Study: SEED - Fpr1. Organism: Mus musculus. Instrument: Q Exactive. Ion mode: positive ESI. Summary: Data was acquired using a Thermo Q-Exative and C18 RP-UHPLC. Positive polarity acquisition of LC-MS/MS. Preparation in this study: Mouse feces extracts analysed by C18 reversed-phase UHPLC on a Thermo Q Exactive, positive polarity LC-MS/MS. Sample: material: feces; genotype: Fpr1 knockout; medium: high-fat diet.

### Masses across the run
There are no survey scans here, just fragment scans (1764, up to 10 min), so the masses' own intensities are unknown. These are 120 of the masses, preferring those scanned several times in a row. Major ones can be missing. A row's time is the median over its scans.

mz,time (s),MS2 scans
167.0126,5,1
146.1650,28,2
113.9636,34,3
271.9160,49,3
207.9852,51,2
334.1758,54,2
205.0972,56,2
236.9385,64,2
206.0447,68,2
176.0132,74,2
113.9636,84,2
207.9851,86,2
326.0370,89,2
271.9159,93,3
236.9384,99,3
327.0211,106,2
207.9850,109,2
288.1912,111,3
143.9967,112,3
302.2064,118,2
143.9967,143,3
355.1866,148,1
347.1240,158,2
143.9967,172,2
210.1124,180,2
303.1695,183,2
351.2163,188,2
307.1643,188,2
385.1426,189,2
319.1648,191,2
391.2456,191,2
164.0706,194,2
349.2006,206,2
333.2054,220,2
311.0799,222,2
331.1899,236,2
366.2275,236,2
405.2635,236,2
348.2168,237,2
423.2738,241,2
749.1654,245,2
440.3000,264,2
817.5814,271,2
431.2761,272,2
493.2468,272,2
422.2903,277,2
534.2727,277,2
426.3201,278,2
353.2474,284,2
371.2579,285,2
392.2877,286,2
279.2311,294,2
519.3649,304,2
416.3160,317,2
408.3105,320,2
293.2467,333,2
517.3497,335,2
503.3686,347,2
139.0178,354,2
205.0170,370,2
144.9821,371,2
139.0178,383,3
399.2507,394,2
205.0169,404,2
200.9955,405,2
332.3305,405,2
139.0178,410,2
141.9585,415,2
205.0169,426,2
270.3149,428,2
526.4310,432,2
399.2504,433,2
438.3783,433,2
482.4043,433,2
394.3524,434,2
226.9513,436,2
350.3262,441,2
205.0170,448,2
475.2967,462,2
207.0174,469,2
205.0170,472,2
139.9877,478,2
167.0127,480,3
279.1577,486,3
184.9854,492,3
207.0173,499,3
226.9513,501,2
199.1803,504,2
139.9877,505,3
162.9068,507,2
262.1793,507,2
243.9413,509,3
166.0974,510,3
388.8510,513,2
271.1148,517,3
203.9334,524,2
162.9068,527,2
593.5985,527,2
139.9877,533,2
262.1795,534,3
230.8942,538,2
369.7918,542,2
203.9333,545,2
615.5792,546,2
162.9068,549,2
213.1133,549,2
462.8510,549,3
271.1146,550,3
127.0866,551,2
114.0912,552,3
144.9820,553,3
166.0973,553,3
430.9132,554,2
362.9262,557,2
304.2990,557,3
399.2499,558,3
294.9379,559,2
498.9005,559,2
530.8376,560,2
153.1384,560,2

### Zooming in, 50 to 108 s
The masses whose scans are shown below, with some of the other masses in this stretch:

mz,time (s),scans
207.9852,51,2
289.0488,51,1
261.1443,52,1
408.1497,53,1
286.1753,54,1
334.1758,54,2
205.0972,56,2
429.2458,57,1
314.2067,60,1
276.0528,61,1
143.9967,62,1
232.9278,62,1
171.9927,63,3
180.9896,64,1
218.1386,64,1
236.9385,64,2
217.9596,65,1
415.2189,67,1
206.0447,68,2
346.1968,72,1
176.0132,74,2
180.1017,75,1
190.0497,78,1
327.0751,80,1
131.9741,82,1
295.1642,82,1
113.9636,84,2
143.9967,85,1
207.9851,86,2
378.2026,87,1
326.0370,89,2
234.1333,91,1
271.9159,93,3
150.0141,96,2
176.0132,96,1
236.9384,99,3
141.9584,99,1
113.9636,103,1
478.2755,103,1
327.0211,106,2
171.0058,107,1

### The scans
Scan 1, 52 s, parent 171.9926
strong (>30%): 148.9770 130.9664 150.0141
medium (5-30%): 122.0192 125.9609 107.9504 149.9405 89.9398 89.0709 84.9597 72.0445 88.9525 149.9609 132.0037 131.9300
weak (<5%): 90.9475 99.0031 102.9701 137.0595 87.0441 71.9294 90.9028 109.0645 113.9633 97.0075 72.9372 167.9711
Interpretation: Likely inorganic or metal-containing ion. Confidence 0.80.

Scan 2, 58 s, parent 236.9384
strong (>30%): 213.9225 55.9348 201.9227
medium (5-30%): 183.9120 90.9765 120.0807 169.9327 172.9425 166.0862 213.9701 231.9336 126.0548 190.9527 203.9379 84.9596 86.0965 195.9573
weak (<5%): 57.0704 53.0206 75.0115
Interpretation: Likely inorganic or metal-containing ion. Confidence 0.80.

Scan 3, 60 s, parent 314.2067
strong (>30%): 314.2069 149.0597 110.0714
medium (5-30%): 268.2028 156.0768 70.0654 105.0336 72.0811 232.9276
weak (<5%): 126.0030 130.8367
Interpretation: Best ion formula, uncertain: C15H28N3O4+. Confidence 0.50.
Peak assignments:
- 70.0654 C4H8N+
- 72.0811 C4H10N+
- 105.0336 C7H5O+
- 110.0714 C5H8N3+
- 149.0597 C9H9O2+
- 156.0768 C6H10N3O2+
- 268.2028 C14H26N3O2+ (loss of CH2O2)
- 314.2069 C15H28N3O4+ precursor

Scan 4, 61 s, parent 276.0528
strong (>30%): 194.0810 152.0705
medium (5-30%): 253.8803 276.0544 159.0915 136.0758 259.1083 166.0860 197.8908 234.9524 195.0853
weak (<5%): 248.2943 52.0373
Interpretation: Best ion formula, uncertain: C10H14NO6S+. Confidence 0.53.
Peak assignments:
- 136.0758 C8H10NO+
- 152.0705 C8H10NO2+
- 166.0860 C9H12NO2+
- 194.0810 C10H12NO3+ (loss of H2O3S)
- 276.0544 C10H14NO6S+ precursor

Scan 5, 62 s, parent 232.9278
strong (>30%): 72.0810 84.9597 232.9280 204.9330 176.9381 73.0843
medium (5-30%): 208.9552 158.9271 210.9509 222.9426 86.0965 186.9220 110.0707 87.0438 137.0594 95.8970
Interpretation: Likely inorganic or metal-containing ion. Confidence 0.80.

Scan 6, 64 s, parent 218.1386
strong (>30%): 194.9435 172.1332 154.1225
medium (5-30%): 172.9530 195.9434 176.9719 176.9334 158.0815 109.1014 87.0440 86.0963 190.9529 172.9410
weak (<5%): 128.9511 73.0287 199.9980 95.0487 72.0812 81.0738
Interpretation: Composition C10H20NO4+; not identified further. Some main peaks are unassigned, so the spectrum may be mixed.

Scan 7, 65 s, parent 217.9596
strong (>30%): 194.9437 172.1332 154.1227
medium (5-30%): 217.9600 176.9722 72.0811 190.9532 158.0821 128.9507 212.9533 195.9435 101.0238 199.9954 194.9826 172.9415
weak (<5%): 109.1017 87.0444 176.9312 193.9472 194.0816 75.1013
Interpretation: Probably not a sample metabolite as such: salt cluster ion, C4H7NO3NaK2+. Confidence 0.96.

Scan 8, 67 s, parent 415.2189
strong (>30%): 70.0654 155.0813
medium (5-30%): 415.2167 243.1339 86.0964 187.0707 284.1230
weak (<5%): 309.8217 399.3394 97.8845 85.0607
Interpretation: Ion C18H31N4O7+, likely [M+H]+ of C18H30N4O7; structure open. Confidence 0.98. Likely class: Polypeptides.
Structure candidates for C18H30N4O7 [M+H]+, most likely first:
- CC(C)CC(NC(=O)C(CCC(=O)O)NC(=O)CNC(=O)C1CCCN1)C(=O)O (in silico) (11%)
- CCC(C)C(NC(=O)C(CCC(=O)O)NC(=O)CNC(=O)C1CCCN1)C(=O)O (in silico) (8%)
- not listed (81%)
Peak assignments:
- 70.0654 C4H8N+
- 86.0964 C5H12N+
- 155.0813 C7H11N2O2+
- 187.0707 C7H11N2O4+
- 243.1339 C11H19N2O4+
- 284.1230 C12H18N3O5+
- 415.2167 C18H31N4O7+ precursor

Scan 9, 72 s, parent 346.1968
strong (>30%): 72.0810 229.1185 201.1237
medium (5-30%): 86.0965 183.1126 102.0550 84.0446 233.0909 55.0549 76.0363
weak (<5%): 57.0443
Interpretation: Ion C15H28N3O6+, likely [M+H]+ of C15H27N3O6; structure open. Confidence 0.99.
Structure candidates for C15H27N3O6 [M+H]+, most likely first:
- Val-Glu-Val, CC(C)C(N)C(=O)NC(CCC(=O)O)C(=O)NC(C(=O)O)C(C)C (28%)
- Glu-Val-Val, CC(C)C(NC(=O)C(NC(=O)C(N)CCC(=O)O)C(C)C)C(=O)O (10%)
- not listed (62%)
Peak assignments:
- 55.0549 C4H7+
- 57.0443 C2H5N2+
- 72.0810 C4H10N+
- 84.0446 C4H6NO+
- 86.0965 C5H12N+
- 102.0550 C4H8NO2+
- 183.1126 C9H15N2O2+
- 201.1237 C9H17N2O3+
- 229.1185 C10H17N2O4+
- 233.0909 C12H13N2O3+

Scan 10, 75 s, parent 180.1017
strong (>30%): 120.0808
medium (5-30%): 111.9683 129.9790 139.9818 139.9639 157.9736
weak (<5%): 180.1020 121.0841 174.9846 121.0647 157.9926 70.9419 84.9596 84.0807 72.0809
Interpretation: [M+H]+ of C10H13NO2, probably Methyl l-phenylalaninate, COC(=O)C(N)Cc1ccccc1. Confidence 0.72.
Structure candidates for C10H13NO2 [M+H]+, most likely first:
- Methyl l-phenylalaninate, COC(=O)C(N)Cc1ccccc1 (72%)
- not listed (28%)
Peak assignments:
- 120.0808 C8H10N+ phenylalanine immonium
- 180.1020 C10H14NO2+ precursor

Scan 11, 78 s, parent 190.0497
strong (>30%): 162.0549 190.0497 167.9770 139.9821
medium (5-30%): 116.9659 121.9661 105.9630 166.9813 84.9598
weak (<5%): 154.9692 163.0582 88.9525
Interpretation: Tentatively Kynurenic acid, O=C(O)c1cc(=O)c2ccccc2[nH]1 (C10H7NO3, [M+H]+).

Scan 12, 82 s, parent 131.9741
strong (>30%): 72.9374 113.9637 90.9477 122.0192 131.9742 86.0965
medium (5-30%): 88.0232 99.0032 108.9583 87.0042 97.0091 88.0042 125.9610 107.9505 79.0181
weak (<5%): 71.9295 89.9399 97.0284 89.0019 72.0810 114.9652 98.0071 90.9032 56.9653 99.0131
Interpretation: Probably not a sample metabolite as such: iron adduct ion, FeC2H6NO2+. Confidence 0.97.

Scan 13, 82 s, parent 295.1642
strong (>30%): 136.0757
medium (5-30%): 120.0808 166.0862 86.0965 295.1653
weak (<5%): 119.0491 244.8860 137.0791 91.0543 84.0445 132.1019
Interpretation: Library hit: H-Tyr-Leu-OH; C15H22N2O4; [M+H]+; CC(C)CC(NC(=O)C(N)Cc1ccc(O)cc1)C(=O)O. No standard was run, so an isomer is possible. Belongs to Carboxylic acids and derivatives.
Peak assignments:
- 84.0445 C4H6NO+
- 86.0965 C5H12N+
- 91.0543 C7H7+
- 119.0491 C8H7O+
- 120.0808 C8H10N+
- 132.1019 C6H14NO2+
- 136.0757 C8H10NO+
- 166.0862 C9H12NO2+
- 295.1653 C15H23N2O4+ precursor

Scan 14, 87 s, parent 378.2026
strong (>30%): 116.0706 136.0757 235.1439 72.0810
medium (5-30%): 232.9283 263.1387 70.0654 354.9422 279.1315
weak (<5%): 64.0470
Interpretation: Ion C19H28N3O5+, likely [M+H]+ of C19H27N3O5; structure open. Confidence 0.99. Likely class: Carboxylic acids and derivatives.
Structure candidates for C19H27N3O5 [M+H]+, most likely first:
- Val-Tyr-Pro, CC(C)C(N)C(=O)NC(Cc1ccc(O)cc1)C(=O)N1CCCC1C(=O)O (27%)
- Tyr-Val-Pro, CC(C)C(NC(=O)C(N)Cc1ccc(O)cc1)C(=O)N1CCCC1C(=O)O (20%)
- not listed (53%)
Peak assignments:
- 70.0654 C4H8N+
- 72.0810 C4H10N+
- 116.0706 C5H10NO2+
- 136.0757 C8H10NO+
- 235.1439 C13H19N2O2+
- 263.1387 C14H19N2O3+

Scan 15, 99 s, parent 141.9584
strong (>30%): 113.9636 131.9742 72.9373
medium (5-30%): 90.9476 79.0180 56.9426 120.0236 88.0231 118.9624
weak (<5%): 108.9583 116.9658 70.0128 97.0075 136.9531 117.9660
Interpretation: Likely inorganic or metal-containing ion. Confidence 0.80.

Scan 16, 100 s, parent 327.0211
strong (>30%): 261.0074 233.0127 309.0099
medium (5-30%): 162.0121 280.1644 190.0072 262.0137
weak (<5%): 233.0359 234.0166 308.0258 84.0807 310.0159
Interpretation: Tentatively Hirudonucleodisulfide b, CSc1c(C(O)CO)sc2nc3[nH]c(=O)[nH]c(=O)c3nc12 (C11H10N4O4S2, [M+H]+). Confidence 0.69. Likely class: Pteridines and derivatives.
Structure candidates for C11H10N4O4S2 [M+H]+, most likely first:
- Hirudonucleodisulfide b, CSc1c(C(O)CO)sc2nc3[nH]c(=O)[nH]c(=O)c3nc12 (69%)
- not listed (31%)
Peak assignments:
- 162.0121 C7H4N3S+
- 233.0127 C9H5N4O2S+ (loss of C2H6O2S)
- 309.0099 C11H9N4O3S2+ (loss of H2O)

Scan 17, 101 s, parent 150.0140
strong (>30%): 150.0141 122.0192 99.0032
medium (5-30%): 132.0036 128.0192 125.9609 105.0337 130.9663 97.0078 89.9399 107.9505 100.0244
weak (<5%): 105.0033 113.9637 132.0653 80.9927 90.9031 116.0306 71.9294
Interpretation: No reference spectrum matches. No formula scored well. Neutral losses: H2O to 132.0036, CO to 122.0192.

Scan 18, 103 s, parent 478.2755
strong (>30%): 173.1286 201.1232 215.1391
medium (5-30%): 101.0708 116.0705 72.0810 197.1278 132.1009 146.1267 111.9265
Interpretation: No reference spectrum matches. Ranked ion formulas (unconfirmed): C21H40N3O9+ 0.19. Small ions: 173.1286 C8H17N2O2+, 116.0705 C5H10NO2+, 101.0708 C4H9N2O+, 72.0810 C4H10N+.

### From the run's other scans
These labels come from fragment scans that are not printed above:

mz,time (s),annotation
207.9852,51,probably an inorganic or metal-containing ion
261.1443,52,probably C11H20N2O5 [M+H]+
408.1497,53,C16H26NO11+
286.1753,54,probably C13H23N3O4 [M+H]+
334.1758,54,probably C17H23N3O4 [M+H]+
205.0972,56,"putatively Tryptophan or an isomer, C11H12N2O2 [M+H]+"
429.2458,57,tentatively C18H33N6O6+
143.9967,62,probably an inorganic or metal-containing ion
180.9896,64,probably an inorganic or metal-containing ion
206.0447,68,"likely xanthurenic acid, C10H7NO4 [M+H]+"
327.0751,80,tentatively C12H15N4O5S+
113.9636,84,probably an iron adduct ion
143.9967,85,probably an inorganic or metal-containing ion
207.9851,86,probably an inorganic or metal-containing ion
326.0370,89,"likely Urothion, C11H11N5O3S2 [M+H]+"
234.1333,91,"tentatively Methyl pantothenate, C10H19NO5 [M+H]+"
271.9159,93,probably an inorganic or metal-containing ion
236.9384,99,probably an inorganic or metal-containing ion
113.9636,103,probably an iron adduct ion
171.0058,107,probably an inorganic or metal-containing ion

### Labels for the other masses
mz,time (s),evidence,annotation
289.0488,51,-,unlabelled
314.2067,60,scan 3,tentatively C15H28N3O4+
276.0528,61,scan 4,tentatively C10H14NO6S+
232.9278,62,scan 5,probably an inorganic or metal-containing ion
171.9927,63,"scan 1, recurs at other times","probably an inorganic or metal-containing ion (perhaps background, or a peak's tail)"
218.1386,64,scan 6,probably C10H20NO4+ (the spectrum may be mixed)
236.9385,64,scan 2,probably an inorganic or metal-containing ion
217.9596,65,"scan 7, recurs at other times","probably a salt cluster ion (perhaps background, or a peak's tail)"
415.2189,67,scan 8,probably C18H30N4O7 [M+H]+
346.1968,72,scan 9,probably C15H27N3O6 [M+H]+
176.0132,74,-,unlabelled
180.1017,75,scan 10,"likely Methyl l-phenylalaninate, C10H13NO2 [M+H]+"
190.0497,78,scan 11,"tentatively Kynurenic acid, C10H7NO3 [M+H]+"
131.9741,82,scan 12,probably an iron adduct ion
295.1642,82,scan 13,"putatively H-Tyr-Leu-OH or an isomer, C15H22N2O4 [M+H]+"
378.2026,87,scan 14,probably C19H27N3O5 [M+H]+
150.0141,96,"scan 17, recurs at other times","unlabelled (perhaps background, or a peak's tail)"
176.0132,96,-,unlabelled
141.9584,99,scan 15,probably an inorganic or metal-containing ion
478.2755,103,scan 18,unlabelled
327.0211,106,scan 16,"tentatively Hirudonucleodisulfide b, C11H10N4O4S2 [M+H]+"